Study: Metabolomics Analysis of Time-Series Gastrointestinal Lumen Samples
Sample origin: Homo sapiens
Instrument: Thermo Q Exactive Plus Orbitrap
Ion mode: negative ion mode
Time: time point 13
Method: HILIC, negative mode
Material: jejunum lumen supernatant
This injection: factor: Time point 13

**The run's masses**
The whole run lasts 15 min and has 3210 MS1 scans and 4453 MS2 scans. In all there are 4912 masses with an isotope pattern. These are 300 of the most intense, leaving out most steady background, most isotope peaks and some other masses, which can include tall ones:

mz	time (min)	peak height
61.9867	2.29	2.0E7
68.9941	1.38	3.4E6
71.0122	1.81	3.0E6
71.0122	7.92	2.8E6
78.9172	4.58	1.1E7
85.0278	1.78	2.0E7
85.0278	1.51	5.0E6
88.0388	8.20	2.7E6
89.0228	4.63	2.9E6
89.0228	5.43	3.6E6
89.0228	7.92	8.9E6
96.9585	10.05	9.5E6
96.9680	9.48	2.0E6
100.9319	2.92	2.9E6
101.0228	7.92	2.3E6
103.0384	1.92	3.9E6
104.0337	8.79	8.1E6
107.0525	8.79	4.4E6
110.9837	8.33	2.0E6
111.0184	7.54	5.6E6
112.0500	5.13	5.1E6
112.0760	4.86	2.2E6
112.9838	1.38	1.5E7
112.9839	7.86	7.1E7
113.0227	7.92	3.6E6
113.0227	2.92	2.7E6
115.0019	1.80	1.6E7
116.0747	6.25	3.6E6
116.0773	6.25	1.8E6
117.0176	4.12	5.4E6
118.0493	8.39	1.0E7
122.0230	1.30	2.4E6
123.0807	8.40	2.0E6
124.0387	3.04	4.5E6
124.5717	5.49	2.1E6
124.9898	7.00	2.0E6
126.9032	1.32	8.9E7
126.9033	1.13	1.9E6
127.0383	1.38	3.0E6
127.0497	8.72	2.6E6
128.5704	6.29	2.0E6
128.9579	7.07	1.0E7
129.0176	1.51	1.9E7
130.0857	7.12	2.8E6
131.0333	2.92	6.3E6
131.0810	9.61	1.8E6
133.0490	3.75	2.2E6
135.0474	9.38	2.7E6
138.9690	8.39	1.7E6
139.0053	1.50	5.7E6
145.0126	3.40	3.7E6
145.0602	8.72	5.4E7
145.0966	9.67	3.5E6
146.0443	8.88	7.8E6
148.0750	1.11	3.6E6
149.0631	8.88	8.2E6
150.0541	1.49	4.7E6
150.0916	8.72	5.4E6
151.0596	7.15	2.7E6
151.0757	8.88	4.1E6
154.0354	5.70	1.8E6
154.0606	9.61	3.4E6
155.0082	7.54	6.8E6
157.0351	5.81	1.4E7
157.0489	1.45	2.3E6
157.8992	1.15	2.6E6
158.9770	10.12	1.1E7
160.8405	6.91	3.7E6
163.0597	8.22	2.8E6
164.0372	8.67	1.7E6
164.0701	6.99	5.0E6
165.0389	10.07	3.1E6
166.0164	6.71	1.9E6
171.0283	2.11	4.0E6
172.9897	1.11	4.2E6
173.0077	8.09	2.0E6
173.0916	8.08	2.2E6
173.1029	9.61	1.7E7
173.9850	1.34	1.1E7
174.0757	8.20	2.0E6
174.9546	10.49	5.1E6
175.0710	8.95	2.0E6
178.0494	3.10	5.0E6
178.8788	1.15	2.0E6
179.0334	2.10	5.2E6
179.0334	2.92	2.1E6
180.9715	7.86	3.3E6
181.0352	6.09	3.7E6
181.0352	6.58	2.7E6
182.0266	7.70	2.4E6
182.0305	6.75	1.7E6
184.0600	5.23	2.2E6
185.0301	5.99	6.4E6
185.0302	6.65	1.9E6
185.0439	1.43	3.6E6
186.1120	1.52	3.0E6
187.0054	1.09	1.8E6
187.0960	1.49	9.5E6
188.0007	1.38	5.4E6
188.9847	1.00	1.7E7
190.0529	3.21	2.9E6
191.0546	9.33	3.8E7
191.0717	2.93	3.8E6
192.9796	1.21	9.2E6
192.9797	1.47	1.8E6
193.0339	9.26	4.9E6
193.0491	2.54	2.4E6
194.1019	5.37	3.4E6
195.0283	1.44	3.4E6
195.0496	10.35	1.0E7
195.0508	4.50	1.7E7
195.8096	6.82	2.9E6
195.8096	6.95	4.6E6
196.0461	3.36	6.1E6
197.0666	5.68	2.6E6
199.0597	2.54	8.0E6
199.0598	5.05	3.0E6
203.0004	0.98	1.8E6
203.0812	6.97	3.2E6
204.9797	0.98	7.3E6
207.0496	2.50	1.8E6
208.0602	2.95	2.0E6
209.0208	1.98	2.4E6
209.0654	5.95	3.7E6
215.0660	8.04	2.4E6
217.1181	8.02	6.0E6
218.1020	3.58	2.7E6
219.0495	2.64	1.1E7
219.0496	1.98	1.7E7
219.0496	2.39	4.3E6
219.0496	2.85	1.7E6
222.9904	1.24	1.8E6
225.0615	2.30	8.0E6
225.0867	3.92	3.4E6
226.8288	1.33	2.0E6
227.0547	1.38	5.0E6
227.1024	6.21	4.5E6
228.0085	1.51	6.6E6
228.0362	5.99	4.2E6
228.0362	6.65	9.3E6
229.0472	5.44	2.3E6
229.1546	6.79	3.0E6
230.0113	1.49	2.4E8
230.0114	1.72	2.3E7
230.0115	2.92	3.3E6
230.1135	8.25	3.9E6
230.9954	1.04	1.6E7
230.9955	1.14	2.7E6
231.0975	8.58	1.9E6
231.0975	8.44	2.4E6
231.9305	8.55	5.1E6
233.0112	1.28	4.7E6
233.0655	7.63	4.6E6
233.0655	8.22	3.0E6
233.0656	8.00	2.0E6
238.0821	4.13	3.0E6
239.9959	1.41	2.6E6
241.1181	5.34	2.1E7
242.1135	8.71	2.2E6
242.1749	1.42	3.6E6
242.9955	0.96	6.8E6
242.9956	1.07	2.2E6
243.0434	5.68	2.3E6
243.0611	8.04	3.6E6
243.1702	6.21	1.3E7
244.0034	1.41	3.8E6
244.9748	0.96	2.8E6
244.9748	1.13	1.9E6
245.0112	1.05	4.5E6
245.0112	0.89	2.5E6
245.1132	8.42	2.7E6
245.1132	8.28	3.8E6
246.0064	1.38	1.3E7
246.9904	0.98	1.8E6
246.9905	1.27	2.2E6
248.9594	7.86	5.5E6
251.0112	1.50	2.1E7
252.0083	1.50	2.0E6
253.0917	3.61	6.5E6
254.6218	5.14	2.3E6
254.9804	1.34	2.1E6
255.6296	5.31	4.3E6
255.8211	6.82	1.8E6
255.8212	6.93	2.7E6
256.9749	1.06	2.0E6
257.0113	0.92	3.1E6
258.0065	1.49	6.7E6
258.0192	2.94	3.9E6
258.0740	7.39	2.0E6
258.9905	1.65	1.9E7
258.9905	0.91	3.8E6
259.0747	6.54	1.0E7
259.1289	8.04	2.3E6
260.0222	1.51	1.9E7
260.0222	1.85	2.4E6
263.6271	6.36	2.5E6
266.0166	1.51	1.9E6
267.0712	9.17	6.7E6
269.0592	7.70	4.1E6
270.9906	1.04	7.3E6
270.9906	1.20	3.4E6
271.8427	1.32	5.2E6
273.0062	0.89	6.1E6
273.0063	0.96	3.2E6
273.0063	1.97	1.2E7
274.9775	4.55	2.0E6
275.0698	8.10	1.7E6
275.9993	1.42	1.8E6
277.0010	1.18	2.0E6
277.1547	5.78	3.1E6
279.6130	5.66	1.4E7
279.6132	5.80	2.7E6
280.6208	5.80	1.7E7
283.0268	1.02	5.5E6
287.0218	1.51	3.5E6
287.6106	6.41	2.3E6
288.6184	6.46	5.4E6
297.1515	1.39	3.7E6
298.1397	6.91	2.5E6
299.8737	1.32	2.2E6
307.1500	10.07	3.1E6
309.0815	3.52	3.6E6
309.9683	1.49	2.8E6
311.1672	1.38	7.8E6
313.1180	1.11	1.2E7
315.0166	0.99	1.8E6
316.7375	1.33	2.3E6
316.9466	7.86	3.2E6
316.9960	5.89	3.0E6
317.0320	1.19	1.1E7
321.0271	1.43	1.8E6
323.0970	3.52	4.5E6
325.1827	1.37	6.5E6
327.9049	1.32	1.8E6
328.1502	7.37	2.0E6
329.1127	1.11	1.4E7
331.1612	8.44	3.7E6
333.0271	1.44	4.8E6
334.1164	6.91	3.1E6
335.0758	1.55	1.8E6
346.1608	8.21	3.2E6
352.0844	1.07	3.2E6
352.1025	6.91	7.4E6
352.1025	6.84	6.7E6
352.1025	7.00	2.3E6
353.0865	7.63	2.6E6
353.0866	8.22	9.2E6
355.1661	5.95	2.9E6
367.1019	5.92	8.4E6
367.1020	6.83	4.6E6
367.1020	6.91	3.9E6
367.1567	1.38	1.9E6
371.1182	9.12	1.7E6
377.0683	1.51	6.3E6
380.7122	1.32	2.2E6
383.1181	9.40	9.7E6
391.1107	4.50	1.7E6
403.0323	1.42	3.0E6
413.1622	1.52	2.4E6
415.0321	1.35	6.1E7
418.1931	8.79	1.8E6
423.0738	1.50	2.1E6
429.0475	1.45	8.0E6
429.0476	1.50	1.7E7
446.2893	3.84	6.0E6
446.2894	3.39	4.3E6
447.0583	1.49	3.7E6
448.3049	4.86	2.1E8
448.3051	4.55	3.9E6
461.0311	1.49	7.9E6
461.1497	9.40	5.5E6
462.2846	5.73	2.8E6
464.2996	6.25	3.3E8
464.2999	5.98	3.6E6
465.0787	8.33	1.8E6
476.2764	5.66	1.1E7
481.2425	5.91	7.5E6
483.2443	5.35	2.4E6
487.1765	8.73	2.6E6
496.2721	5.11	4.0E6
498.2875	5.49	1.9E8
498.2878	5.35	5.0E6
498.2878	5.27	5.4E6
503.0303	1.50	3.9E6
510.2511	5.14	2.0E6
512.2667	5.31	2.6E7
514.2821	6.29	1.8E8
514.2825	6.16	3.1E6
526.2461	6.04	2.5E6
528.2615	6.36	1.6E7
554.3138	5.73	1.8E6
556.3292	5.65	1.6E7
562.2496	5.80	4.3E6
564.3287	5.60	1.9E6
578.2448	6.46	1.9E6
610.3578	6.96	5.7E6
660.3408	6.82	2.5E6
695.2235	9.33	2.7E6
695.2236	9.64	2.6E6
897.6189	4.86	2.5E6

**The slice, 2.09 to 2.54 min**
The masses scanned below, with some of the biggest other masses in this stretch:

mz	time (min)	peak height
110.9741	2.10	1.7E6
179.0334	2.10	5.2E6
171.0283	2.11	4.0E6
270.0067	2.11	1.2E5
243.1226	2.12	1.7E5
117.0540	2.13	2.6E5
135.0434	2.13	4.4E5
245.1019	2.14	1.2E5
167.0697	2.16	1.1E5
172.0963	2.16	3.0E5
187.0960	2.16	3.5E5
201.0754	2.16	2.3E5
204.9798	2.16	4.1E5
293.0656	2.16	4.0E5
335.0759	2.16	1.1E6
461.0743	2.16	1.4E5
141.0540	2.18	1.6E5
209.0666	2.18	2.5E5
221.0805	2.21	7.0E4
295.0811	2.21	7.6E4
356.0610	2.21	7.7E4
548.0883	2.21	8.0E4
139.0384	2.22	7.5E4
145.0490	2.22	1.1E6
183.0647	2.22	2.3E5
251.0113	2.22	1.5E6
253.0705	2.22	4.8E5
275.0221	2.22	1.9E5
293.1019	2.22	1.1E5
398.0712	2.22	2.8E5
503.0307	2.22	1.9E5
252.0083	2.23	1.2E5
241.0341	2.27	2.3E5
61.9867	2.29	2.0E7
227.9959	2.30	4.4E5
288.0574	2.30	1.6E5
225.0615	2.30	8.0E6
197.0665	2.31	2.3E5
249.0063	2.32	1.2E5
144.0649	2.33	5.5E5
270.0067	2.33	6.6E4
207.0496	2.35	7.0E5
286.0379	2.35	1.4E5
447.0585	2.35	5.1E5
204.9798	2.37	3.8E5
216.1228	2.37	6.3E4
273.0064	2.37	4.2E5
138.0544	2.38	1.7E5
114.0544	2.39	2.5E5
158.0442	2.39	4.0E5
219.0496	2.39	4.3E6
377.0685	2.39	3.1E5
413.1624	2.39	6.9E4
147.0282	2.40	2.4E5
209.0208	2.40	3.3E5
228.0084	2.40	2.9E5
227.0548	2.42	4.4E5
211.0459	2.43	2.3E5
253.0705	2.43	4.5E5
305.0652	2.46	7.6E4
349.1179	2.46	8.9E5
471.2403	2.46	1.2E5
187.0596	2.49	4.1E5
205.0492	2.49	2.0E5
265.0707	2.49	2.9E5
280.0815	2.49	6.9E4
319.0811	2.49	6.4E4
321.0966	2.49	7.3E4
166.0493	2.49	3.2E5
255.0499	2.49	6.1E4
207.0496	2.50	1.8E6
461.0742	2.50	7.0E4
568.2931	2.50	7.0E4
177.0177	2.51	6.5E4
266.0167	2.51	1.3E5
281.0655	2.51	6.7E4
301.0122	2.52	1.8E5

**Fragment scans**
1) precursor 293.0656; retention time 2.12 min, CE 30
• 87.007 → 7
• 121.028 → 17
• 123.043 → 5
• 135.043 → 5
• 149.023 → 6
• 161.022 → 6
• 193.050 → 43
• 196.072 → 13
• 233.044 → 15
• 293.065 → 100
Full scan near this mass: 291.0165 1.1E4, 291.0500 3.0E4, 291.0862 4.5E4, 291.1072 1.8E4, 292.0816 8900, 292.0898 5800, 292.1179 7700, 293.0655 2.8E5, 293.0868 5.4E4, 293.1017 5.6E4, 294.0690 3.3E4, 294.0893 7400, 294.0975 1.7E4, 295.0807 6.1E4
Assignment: Ion formula C14H13O7-; adduct and structure open.
Peak assignments: 87.007 C3H3O3-; 121.028 C7H5O2-; 123.043 C7H7O2-; 135.043 C8H7O2-; 149.023 C8H5O3-; 161.022 C9H5O3-; 193.050 C10H9O4-; 233.044 C12H9O5- loss of C2H4O2; 293.065 precursor

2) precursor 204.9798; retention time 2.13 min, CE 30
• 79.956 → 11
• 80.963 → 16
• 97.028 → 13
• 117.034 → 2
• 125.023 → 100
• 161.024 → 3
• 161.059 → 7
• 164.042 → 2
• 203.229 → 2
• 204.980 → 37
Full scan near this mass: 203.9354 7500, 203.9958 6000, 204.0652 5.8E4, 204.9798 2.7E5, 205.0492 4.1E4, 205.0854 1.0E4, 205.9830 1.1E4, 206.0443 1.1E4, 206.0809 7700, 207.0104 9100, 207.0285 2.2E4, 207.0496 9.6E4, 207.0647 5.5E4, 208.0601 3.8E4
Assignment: Ion C6H5O6S-, likely [M-H]- of C6H6O6S; structure open. Likely class: Organic sulfuric acids and derivatives.
Peak assignments: 80.963 HO3S-; 97.028 C5H5O2-; 125.023 C6H5O3- loss of SO3; 204.980 precursor
Ranked candidates for C6H6O6S [M-H]-: 0.06 Pyrogallol-2-O-sulfate, O=S(=O)(O)Oc1c(O)cccc1O; 0.06 4-hydroxycatechol sulfate, O=S(=O)(O)Oc1cc(O)ccc1O; 0.04 Pyrogallol-1-O-sulphate, O=S(=O)(O)Oc1cccc(O)c1O; 0.04 (3,4-dihydroxyphenyl) hydrogen sulfate, O=S(=O)(O)Oc1ccc(O)c(O)c1 (in silico); 0.80 other

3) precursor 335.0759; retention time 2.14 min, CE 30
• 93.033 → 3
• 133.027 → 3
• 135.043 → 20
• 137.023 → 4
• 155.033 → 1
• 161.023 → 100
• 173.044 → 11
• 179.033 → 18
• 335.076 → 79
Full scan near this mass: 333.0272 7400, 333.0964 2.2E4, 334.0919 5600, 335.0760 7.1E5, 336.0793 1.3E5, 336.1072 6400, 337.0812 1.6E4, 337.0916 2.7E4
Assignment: Best ion formula, uncertain: C16H15O8-. Likely class: Cinnamic acids and derivatives.
Peak assignments: 135.043 C8H7O2-; 161.023 C9H5O3-; 173.044 C7H9O5-; 179.033 C9H7O4-; 335.076 precursor

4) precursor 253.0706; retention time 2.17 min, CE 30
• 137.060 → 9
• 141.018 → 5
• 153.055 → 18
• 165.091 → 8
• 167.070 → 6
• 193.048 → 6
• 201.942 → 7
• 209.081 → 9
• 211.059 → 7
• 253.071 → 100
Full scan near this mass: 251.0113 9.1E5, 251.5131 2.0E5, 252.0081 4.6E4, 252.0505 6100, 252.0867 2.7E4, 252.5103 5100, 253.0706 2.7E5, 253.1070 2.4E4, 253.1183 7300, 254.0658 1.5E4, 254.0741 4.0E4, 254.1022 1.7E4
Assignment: Ion formula C12H13O6-; adduct and structure open.
Peak assignments: 137.060 C8H9O2-; 141.018 C6H5O4-; 153.055 C8H9O3-; 165.091 C10H13O2- loss of C2O4; 167.070 C9H11O3- loss of C3H2O3; 193.048 C10H9O4- loss of C2H4O2; 209.081 C11H13O4- loss of CO2; 211.059 C10H11O5- loss of C2H2O; 253.071 precursor

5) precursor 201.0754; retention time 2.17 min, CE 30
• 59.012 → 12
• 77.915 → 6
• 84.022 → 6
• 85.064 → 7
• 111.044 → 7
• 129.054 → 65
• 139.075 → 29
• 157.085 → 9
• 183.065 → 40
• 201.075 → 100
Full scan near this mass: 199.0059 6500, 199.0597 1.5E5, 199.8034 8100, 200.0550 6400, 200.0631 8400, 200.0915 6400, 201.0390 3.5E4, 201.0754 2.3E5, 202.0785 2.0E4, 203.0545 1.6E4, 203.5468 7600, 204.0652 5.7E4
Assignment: Ion C9H13O5-, likely [M-H]- of C9H14O5; structure open.
Peak assignments: 59.012 C2H3O2-; 85.064 C5H9O-; 111.044 C6H7O2- loss of C3H6O3; 129.054 C6H9O3- loss of C3H4O2; 139.075 C8H11O2- loss of CH2O3; 157.085 C8H13O3- loss of CO2; 183.065 C9H11O4- loss of H2O; 201.075 precursor
Ranked candidates for C9H14O5 [M-H]-: 0.26 5-oxononanedioic acid, O=C(O)CCCC(=O)CCCC(=O)O; 0.06 3-ethyl-3-formylhexanedioic acid, CCC(C=O)(CCC(=O)O)CC(=O)O; 0.04 4-acetylheptanedioic acid, CC(=O)C(CCC(=O)O)CCC(=O)O; 0.04 2-(3-oxobutyl)pentanedioic acid, CC(=O)CCC(CCC(=O)O)C(=O)O; 0.60 other

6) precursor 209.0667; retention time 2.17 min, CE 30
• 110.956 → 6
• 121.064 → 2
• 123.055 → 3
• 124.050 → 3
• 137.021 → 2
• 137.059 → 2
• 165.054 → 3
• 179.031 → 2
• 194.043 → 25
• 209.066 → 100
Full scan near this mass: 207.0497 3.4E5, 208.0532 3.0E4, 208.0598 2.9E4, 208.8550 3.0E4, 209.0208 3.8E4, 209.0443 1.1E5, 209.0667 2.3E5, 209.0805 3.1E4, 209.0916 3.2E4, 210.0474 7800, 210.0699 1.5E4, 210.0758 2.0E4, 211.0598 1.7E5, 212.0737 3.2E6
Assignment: Ion formula C8H9N4O3-; adduct and structure open. Likely class: Imidazopyrimidines.
Peak assignments: 123.055 C6H7N2O- loss of C2H2N2O2; 124.050 C5H6N3O- loss of C3H3NO2; 209.066 precursor

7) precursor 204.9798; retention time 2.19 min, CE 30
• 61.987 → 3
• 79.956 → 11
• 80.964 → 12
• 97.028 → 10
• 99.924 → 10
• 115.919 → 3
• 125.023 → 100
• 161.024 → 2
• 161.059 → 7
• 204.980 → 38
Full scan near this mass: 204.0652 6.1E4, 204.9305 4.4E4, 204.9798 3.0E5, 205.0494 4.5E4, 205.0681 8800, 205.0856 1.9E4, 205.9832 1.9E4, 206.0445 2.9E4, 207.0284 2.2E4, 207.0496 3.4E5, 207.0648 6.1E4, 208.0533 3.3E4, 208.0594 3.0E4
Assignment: Ion C6H5O6S-, likely [M-H]- of C6H6O6S; structure open.
Peak assignments: 80.964 HO3S-; 97.028 C5H5O2-; 125.023 C6H5O3- loss of SO3; 204.980 precursor

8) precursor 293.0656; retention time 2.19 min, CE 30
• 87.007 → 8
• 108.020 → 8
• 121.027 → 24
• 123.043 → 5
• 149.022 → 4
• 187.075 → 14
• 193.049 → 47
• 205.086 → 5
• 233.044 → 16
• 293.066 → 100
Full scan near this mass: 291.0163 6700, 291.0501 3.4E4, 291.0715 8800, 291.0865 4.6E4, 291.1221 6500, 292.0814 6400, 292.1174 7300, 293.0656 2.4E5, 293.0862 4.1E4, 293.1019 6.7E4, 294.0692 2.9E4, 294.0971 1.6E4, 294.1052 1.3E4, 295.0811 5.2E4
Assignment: Ion formula C14H13O7-; adduct and structure open.
Peak assignments: 87.007 C3H3O3-; 121.027 C7H5O2-; 123.043 C7H7O2-; 149.022 C8H5O3-; 187.075 C12H11O2-; 193.049 C10H9O4-; 205.086 C12H13O3- loss of C2O4; 233.044 C12H9O5- loss of C2H4O2; 293.066 precursor

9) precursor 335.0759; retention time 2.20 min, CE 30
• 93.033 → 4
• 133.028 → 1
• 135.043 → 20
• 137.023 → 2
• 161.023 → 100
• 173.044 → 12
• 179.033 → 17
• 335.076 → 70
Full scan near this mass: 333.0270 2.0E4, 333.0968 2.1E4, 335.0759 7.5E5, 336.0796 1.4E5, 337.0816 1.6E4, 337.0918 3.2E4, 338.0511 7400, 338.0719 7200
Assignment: Best ion formula, uncertain: C16H15O8-. Likely class: Cinnamic acids and derivatives.
Peak assignments: 93.033 C6H5O-; 135.043 C8H7O2-; 161.023 C9H5O3-; 173.044 C7H9O5-; 179.033 C9H7O4-; 335.076 precursor

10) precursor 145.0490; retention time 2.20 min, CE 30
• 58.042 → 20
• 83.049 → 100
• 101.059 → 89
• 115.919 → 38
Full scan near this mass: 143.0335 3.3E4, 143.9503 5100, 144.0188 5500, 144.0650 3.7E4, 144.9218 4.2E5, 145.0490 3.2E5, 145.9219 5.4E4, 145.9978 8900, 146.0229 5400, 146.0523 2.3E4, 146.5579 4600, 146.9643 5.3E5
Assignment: Ion formula C6H9O4-; adduct and structure open.
Peak assignments: 83.049 C5H7O- loss of CH2O3; 101.059 C5H9O2- loss of CO2

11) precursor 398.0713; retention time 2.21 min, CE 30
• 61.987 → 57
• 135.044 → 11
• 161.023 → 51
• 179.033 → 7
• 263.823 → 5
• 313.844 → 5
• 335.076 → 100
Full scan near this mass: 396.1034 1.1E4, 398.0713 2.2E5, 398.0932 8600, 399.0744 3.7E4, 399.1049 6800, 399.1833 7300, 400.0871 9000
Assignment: Candidate ion formulas, none certain: C16H16NO11-, score 0.81. If C16H16NO11-: fragments: 179.033 C9H7O4-, 161.023 C9H5O3-, 135.044 C8H7O2-. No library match.

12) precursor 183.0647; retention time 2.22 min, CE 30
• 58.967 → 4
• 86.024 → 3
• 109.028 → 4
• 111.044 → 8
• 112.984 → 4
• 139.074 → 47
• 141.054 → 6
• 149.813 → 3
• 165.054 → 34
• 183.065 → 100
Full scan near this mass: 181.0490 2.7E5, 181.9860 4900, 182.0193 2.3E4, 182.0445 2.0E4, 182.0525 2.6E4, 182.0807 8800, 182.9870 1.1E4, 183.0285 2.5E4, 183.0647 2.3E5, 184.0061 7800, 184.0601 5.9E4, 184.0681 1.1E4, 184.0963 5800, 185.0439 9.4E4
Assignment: Ion formula C9H11O4-; adduct and structure open.
Peak assignments: 109.028 C6H5O2- loss of C3H6O2; 111.044 C6H7O2- loss of C3H4O2; 139.074 C8H11O2- loss of CO2; 141.054 C7H9O3- loss of C2H2O; 165.054 C9H9O3- loss of H2O; 183.065 precursor

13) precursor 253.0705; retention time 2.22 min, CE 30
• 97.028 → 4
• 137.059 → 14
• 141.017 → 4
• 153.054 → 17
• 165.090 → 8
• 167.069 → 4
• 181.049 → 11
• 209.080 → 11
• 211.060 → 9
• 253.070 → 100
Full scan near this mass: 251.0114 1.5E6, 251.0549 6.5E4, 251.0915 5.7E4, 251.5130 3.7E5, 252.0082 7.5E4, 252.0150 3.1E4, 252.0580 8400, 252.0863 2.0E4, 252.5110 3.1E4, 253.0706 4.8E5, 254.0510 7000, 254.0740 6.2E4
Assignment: Ion formula C12H13O6-; adduct and structure open.
Peak assignments: 97.028 C5H5O2-; 137.059 C8H9O2-; 141.017 C6H5O4-; 153.054 C8H9O3-; 165.090 C10H13O2- loss of C2O4; 167.069 C9H11O3- loss of C3H2O3; 181.049 C9H9O4- loss of C3H4O2; 209.080 C11H13O4- loss of CO2; 211.060 C10H11O5- loss of C2H2O; 253.070 precursor

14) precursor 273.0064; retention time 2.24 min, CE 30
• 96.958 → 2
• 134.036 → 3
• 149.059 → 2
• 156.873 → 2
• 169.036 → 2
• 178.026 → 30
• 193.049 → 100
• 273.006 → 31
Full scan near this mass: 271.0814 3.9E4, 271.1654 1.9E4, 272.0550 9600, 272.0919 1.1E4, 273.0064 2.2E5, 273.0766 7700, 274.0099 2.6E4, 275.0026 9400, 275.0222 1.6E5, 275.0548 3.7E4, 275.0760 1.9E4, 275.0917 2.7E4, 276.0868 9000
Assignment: Ion C10H9O7S-, likely [M-H]- of C10H10O7S; structure open. Likely class: Cinnamic acids and derivatives.
Peak assignments: 193.049 C10H9O4- loss of SO3; 273.006 precursor
Ranked candidates for C10H10O7S [M-H]-: 0.48 ferulic acid 4-sulfate, COc1cc(C=CC(=O)O)ccc1OS(=O)(=O)O; 0.09 Isoferulic acid 3-sulfate, COc1ccc(C=CC(=O)O)cc1OS(=O)(=O)O; 0.43 other

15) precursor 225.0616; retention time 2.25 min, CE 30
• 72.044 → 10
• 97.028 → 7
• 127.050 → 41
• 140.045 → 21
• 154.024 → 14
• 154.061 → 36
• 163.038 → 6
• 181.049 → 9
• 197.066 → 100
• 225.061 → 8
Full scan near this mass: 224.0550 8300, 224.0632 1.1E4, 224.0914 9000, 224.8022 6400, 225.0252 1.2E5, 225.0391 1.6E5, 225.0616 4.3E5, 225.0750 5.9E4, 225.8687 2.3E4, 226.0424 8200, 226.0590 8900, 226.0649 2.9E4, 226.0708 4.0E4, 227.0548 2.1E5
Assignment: Ion formula C8H9N4O4-; adduct and structure open. Likely class: Organonitrogen compounds.
Peak assignments: 72.044 C3H6NO-; 97.028 C5H5O2-; 127.050 C5H7N2O2- loss of C3H2N2O2; 140.045 C5H6N3O2- loss of C3H3NO2; 154.024 C5H4N3O3- loss of C3H5NO; 154.061 C6H8N3O2- loss of C2HNO2; 197.066 C7H9N4O3- loss of CO; 225.061 precursor

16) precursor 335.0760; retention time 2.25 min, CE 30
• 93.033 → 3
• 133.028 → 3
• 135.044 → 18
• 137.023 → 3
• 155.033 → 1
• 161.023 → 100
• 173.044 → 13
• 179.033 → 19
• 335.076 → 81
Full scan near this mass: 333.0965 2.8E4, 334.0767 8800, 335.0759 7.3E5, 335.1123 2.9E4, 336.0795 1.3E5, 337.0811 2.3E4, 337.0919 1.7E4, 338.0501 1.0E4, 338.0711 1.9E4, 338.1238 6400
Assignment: Best ion formula, uncertain: C16H15O8-. Likely class: Cinnamic acids and derivatives.
Peak assignments: 135.044 C8H7O2-; 161.023 C9H5O3-; 173.044 C7H9O5-; 179.033 C9H7O4-; 335.076 precursor

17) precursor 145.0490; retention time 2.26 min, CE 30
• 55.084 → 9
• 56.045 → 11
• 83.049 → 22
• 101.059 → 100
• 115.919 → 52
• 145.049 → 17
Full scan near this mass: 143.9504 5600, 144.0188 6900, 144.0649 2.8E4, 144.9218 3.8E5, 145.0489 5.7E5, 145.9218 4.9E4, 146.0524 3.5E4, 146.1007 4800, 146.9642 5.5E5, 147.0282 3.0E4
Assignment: Ion formula C6H9O4-; adduct and structure open. Likely class: Fatty Acyls.
Peak assignments: 83.049 C5H7O- loss of CH2O3; 101.059 C5H9O2- loss of CO2; 145.049 precursor

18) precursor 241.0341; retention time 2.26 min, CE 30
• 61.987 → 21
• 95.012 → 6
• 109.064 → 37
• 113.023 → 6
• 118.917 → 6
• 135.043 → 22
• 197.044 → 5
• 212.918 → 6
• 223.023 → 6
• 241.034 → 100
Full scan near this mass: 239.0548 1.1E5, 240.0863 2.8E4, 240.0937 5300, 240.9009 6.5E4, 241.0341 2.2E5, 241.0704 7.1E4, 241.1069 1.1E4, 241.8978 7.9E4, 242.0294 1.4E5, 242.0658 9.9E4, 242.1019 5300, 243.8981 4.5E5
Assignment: Losses from the precursor: H2O to 223.023, CO2 to 197.044. Formula: undetermined. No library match.

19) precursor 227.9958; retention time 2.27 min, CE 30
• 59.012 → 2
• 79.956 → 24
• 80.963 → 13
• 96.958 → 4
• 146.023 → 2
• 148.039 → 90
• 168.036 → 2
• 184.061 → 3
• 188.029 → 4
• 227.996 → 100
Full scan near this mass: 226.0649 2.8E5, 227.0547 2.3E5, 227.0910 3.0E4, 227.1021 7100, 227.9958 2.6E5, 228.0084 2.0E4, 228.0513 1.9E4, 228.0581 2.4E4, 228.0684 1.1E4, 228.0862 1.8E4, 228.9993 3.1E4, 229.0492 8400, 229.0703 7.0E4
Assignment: Ion C8H6NO5S-, likely [M-H]- of C8H7NO5S; structure open.
Peak assignments: 80.963 HO3S-; 148.039 C8H6NO2- loss of SO3; 227.996 precursor
Ranked candidates for C8H7NO5S [M-H]-: 0.24 (2-oxo-1,3-dihydroindol-5-yl) hydrogen sulfate, O=C1Cc2cc(OS(=O)(=O)O)ccc2N1; 0.06 (5-hydroxy-1H-indol-6-yl) hydrogen sulfate, O=S(=O)(O)Oc1cc2[nH]ccc2cc1O; 0.05 5,6-dihydroxyindole-1-sulfonic acid, O=S(=O)(O)n1ccc2cc(O)c(O)cc21; 0.65 other

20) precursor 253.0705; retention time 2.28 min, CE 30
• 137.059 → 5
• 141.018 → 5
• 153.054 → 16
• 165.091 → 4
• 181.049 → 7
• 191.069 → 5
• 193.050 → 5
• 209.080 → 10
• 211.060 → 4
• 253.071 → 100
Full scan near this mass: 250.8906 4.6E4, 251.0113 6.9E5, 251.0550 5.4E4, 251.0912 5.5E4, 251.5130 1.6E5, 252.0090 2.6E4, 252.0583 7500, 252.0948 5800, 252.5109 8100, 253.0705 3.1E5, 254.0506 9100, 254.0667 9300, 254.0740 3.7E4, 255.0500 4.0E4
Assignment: Ion formula C12H13O6-; adduct and structure open.
Peak assignments: 137.059 C8H9O2-; 141.018 C6H5O4-; 153.054 C8H9O3-; 165.091 C10H13O2- loss of C2O4; 181.049 C9H9O4- loss of C3H4O2; 191.069 C11H11O3- loss of CH2O3; 193.050 C10H9O4- loss of C2H4O2; 209.080 C11H13O4- loss of CO2; 211.060 C10H11O5- loss of C2H2O; 253.071 precursor

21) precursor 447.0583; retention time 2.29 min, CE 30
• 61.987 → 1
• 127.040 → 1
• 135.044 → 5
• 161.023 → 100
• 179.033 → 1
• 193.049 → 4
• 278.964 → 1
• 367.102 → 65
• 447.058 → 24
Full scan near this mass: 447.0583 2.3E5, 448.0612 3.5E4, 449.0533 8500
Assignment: Ion C17H19O12S-, likely [M-H]- of C17H20O12S; structure open.
Peak assignments: 135.044 C8H7O2-; 161.023 C9H5O3-; 367.102 C17H19O9- loss of SO3; 447.058 precursor

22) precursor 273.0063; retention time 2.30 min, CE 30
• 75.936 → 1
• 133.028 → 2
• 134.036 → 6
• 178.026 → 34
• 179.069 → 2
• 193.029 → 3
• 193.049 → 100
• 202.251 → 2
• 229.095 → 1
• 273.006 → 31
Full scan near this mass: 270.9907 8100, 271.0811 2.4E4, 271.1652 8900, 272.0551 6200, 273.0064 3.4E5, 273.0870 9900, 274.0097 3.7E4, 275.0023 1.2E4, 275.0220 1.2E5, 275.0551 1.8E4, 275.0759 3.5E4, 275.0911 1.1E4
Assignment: Ion C10H9O7S-, likely [M-H]- of C10H10O7S; structure open. Likely class: Cinnamic acids and derivatives.
Peak assignments: 193.049 C10H9O4- loss of SO3; 273.006 precursor
Ranked candidates for C10H10O7S [M-H]-: 0.48 ferulic acid 4-sulfate, COc1cc(C=CC(=O)O)ccc1OS(=O)(=O)O; 0.09 Isoferulic acid 3-sulfate, COc1ccc(C=CC(=O)O)cc1OS(=O)(=O)O; 0.43 other

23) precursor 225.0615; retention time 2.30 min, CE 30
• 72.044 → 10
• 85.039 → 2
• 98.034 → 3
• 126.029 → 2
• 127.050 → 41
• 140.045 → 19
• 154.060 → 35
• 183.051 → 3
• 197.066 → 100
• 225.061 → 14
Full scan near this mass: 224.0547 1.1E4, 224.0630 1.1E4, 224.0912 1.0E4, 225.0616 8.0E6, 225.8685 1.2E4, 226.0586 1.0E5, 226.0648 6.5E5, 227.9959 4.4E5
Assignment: Ion formula C8H9N4O4-; adduct and structure open. Likely class: Organonitrogen compounds.
Peak assignments: 72.044 C3H6NO-; 127.050 C5H7N2O2- loss of C3H2N2O2; 140.045 C5H6N3O2- loss of C3H3NO2; 154.060 C6H8N3O2- loss of C2HNO2; 197.066 C7H9N4O3- loss of CO; 225.061 precursor

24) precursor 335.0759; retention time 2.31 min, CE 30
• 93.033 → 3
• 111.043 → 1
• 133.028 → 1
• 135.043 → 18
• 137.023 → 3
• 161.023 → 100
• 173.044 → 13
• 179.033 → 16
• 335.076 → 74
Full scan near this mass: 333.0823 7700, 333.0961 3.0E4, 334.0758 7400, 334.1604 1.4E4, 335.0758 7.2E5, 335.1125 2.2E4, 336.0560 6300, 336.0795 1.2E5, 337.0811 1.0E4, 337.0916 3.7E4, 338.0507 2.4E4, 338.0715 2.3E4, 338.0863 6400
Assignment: Best ion formula, uncertain: C16H15O8-. Likely class: Cinnamic acids and derivatives.
Peak assignments: 135.043 C8H7O2-; 161.023 C9H5O3-; 173.044 C7H9O5-; 179.033 C9H7O4-; 335.076 precursor

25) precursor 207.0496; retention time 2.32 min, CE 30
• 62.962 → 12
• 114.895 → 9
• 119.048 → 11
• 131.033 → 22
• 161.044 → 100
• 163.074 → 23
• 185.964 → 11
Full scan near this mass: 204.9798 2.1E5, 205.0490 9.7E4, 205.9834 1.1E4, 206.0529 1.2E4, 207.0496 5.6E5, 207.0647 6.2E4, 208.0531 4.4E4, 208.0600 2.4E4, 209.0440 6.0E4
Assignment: Ion formula C7H11O7-; adduct and structure open.
Peak assignments: 131.033 C5H7O4- loss of C2H4O3; 161.044 C6H9O5- loss of CH2O2

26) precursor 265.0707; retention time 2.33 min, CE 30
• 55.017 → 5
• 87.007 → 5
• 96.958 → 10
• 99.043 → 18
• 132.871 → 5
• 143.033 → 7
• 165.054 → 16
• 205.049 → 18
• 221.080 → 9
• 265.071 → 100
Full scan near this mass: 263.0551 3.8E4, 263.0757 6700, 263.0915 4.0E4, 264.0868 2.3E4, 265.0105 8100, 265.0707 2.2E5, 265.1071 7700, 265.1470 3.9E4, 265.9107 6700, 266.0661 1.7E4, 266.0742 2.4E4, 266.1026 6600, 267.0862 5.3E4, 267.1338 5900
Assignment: Best ion formula, uncertain: C13H13O6-.
Peak assignments: 55.017 C3H3O-; 87.007 C3H3O3-; 99.043 C5H7O2-; 143.033 C6H7O4-; 165.054 C9H9O3-; 205.049 C11H9O4- loss of C2H4O2; 221.080 C12H13O4- loss of CO2; 265.071 precursor

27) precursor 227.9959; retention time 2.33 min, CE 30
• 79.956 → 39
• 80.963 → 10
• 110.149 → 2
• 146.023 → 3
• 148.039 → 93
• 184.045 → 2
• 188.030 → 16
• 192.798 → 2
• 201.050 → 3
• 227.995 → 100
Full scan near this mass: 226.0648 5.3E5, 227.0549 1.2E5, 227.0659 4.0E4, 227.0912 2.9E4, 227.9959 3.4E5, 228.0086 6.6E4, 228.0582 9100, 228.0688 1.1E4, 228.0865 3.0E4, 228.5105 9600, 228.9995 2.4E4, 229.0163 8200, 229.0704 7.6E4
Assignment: Ion C8H6NO5S-, likely [M-H]- of C8H7NO5S; structure open.
Peak assignments: 80.963 HO3S-; 148.039 C8H6NO2- loss of SO3; 227.995 precursor
Ranked candidates for C8H7NO5S [M-H]-: 0.24 (2-oxo-1,3-dihydroindol-5-yl) hydrogen sulfate, O=C1Cc2cc(OS(=O)(=O)O)ccc2N1; 0.06 (5-hydroxy-1H-indol-6-yl) hydrogen sulfate, O=S(=O)(O)Oc1cc2[nH]ccc2cc1O; 0.05 5,6-dihydroxyindole-1-sulfonic acid, O=S(=O)(O)n1ccc2cc(O)c(O)cc21; 0.65 other

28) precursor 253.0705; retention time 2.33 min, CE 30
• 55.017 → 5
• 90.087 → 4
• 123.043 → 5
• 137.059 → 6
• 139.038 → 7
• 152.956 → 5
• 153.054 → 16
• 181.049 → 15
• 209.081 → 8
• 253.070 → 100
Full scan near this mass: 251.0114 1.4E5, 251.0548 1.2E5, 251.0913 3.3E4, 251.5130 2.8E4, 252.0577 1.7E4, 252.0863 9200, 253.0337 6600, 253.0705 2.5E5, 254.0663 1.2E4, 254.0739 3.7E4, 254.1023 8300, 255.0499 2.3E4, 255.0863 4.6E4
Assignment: Ion formula C12H13O6-; adduct and structure open.
Peak assignments: 55.017 C3H3O-; 123.043 C7H7O2-; 137.059 C8H9O2-; 139.038 C7H7O3-; 153.054 C8H9O3-; 181.049 C9H9O4- loss of C3H4O2; 209.081 C11H13O4- loss of CO2; 253.070 precursor

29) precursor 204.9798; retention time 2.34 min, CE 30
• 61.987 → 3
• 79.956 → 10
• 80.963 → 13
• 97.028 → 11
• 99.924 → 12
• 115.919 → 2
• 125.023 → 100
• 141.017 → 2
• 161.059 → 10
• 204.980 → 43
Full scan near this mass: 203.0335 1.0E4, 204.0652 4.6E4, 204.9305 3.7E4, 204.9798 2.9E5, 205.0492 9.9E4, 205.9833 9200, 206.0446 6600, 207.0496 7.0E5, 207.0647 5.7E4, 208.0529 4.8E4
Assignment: Ion C6H5O6S-, likely [M-H]- of C6H6O6S; structure open.
Peak assignments: 80.963 HO3S-; 97.028 C5H5O2-; 125.023 C6H5O3- loss of SO3; 204.980 precursor

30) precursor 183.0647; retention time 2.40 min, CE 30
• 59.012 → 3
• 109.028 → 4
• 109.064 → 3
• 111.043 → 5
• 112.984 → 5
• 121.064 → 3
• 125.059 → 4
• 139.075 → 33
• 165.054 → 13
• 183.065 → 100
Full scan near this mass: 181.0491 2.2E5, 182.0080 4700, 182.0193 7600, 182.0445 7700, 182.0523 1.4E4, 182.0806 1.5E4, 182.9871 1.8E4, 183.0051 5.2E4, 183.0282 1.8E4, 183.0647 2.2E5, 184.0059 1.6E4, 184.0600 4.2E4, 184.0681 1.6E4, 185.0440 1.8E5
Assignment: Ion formula C9H11O4-; adduct and structure open.
Peak assignments: 59.012 C2H3O2-; 109.028 C6H5O2- loss of C3H6O2; 109.064 C7H9O- loss of C2H2O3; 111.043 C6H7O2- loss of C3H4O2; 121.064 C8H9O- loss of CH2O3; 125.059 C7H9O2- loss of C2H2O2; 139.075 C8H11O2- loss of CO2; 165.054 C9H9O3- loss of H2O; 183.065 precursor

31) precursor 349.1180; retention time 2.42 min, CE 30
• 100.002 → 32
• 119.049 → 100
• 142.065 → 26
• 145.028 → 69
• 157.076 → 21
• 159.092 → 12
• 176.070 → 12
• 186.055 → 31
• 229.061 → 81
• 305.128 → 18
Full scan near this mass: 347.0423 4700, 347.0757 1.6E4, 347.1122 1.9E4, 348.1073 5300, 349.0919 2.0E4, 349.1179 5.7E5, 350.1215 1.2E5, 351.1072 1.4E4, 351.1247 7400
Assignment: Likely O=C(C=Cc1ccc(O)cc1)NC(Cc1c[nH]c2ccccc12)C(=O)O (C20H18N2O4, [M-H]-). Likely class: Carboxylic acids and derivatives.
Peak assignments: 100.002 C3H2NO3-; 119.049 C8H7O- (*C=Cc1ccc(O)cc1); 142.065 C10H8N-; 145.028 C9H5O2- (*C(=O)C=Cc1ccc(O)cc1); 157.076 C10H9N2-; 159.092 C10H11N2-; 176.070 C10H10NO2-; 186.055 C11H8NO2- (*C(Cc1c[nH]c2ccccc12)C(=O)O); 229.061 C12H9N2O3- (*C(=O)NC(Cc1c[nH]c2ccccc12)C(=O)O); 305.128 C19H17N2O2- loss of CO2
Ranked candidates for C20H18N2O4 [M-H]-: 0.75 O=C(C=Cc1ccc(O)cc1)NC(Cc1c[nH]c2ccccc12)C(=O)O; 0.25 other

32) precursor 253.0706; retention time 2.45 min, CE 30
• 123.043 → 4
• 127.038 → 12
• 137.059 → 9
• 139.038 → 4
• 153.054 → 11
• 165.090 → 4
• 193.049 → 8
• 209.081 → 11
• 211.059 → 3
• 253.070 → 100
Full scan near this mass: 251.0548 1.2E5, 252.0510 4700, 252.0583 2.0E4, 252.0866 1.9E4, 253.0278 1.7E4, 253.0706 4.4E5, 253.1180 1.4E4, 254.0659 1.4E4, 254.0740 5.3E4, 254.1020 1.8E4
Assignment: Ion formula C12H13O6-; adduct and structure open.
Peak assignments: 123.043 C7H7O2-; 127.038 C6H7O3-; 137.059 C8H9O2-; 139.038 C7H7O3-; 153.054 C8H9O3-; 165.090 C10H13O2- loss of C2O4; 193.049 C10H9O4- loss of C2H4O2; 209.081 C11H13O4- loss of CO2; 211.059 C10H11O5- loss of C2H2O; 253.070 precursor

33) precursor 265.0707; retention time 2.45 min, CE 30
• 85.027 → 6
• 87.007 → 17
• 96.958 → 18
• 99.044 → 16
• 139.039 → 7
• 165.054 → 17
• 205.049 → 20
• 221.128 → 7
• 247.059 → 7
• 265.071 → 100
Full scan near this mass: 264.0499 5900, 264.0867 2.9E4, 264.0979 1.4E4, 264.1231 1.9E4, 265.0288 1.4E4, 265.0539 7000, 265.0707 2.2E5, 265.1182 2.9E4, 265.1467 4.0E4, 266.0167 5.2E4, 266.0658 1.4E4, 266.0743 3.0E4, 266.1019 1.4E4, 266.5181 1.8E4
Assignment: Best ion formula, uncertain: C13H13O6-.
Peak assignments: 85.027 C4H5O2-; 87.007 C3H3O3-; 99.044 C5H7O2-; 139.039 C7H7O3-; 165.054 C9H9O3-; 205.049 C11H9O4- loss of C2H4O2; 247.059 C13H11O5- loss of H2O; 265.071 precursor

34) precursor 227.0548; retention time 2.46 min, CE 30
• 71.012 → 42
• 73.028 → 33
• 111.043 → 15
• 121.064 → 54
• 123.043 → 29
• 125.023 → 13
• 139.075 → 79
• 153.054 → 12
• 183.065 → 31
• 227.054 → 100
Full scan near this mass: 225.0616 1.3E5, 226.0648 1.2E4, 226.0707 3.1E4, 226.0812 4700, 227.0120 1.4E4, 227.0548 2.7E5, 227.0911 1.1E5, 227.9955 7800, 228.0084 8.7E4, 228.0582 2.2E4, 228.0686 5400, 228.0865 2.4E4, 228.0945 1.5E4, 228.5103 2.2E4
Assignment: Ion formula C10H11O6-; adduct and structure open.
Peak assignments: 71.012 C3H3O2-; 73.028 C3H5O2-; 111.043 C6H7O2-; 121.064 C8H9O-; 123.043 C7H7O2-; 125.023 C6H5O3-; 139.075 C8H11O2- loss of C2O4; 153.054 C8H9O3- loss of C2H2O3; 183.065 C9H11O4- loss of CO2; 227.054 precursor

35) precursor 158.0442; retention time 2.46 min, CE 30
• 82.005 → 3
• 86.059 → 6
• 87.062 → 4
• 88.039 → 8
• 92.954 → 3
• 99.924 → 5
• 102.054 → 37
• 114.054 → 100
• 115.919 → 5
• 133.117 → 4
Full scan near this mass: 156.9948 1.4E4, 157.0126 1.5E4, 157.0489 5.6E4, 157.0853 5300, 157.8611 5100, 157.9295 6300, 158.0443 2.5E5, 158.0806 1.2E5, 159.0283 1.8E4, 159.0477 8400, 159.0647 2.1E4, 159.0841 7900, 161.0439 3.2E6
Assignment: Ion C6H8NO4-, likely [M-H]- of C6H9NO4; structure open.
Peak assignments: 86.059 C4H8NO- loss of C2O3; 88.039 C3H6NO2- loss of C3H2O2; 102.054 C4H8NO2- loss of C2O2; 114.054 C5H8NO2- loss of CO2
Ranked candidates for C6H9NO4 [M-H]-: 0.30 2-(2-oxopropanoylamino)propanoic acid, CC(=O)C(=O)NC(C)C(=O)O; 0.70 other

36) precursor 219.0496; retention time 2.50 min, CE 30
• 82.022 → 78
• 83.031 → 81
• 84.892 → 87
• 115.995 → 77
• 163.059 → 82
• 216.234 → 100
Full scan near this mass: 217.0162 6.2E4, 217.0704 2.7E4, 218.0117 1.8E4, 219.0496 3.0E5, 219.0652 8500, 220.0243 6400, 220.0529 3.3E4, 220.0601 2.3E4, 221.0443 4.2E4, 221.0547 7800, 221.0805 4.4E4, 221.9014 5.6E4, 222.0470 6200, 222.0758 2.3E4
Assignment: Ion formula C8H11O7-; adduct and structure open. A better scan would help confirm this. Much of the strong signal is not assigned to this ion.

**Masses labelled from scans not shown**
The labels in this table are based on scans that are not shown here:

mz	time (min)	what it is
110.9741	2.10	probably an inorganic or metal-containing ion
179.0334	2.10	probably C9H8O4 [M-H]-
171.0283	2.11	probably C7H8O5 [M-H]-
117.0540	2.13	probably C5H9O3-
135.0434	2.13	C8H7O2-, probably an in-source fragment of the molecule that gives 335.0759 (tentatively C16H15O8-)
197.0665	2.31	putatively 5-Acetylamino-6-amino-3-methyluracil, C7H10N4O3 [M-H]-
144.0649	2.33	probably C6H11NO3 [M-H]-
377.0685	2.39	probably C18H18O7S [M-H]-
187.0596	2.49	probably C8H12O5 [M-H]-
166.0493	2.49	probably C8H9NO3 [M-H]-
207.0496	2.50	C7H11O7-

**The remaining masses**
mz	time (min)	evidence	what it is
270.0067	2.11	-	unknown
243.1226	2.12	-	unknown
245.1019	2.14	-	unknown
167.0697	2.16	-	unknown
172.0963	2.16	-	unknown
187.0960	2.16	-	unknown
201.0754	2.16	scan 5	probably C9H14O5 [M-H]-
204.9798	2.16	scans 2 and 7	probably C6H6O6S [M-H]-
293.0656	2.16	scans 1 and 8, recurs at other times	C14H13O7- (perhaps background, or a peak's tail)
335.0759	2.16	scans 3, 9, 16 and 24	tentatively C16H15O8-
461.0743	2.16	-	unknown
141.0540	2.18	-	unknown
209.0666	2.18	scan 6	C8H9N4O3-
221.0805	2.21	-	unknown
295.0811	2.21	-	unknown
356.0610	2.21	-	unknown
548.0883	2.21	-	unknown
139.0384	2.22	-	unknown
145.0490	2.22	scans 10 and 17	C6H9O4-
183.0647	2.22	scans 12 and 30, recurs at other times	C9H11O4- (perhaps background, or a peak's tail)
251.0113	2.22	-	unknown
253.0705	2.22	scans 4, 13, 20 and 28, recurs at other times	C12H13O6- (perhaps background, or a peak's tail)
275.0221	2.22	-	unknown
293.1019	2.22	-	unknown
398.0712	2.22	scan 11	unknown
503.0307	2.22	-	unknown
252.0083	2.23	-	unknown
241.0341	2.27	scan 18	unknown
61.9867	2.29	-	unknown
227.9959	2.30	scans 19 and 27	probably C8H7NO5S [M-H]-
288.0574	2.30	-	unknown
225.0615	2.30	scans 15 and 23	C8H9N4O4-
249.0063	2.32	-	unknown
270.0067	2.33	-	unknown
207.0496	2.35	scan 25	C7H11O7-
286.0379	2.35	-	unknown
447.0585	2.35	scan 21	probably C17H20O12S [M-H]-
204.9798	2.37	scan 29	probably C6H6O6S [M-H]-
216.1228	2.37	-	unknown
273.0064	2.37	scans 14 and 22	probably C10H10O7S [M-H]-
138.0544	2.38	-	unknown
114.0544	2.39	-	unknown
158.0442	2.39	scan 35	probably C6H9NO4 [M-H]-
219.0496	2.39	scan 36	probably C8H11O7- (the spectrum may be mixed)
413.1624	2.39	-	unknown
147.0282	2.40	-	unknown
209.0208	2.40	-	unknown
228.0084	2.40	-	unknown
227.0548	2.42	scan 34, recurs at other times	C10H11O6- (perhaps background, or a peak's tail)
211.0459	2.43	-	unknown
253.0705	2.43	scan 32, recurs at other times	C12H13O6- (perhaps background, or a peak's tail)
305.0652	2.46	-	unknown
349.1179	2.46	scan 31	likely O=C(C=Cc1ccc(O)cc1)NC(Cc1c[nH]c2ccccc12)C(=O)O, C20H18N2O4 [M-H]-
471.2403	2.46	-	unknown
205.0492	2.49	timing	probably an in-source fragment of the molecule that gives 265.0707 (tentatively C13H13O6-)
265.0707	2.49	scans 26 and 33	tentatively C13H13O6-
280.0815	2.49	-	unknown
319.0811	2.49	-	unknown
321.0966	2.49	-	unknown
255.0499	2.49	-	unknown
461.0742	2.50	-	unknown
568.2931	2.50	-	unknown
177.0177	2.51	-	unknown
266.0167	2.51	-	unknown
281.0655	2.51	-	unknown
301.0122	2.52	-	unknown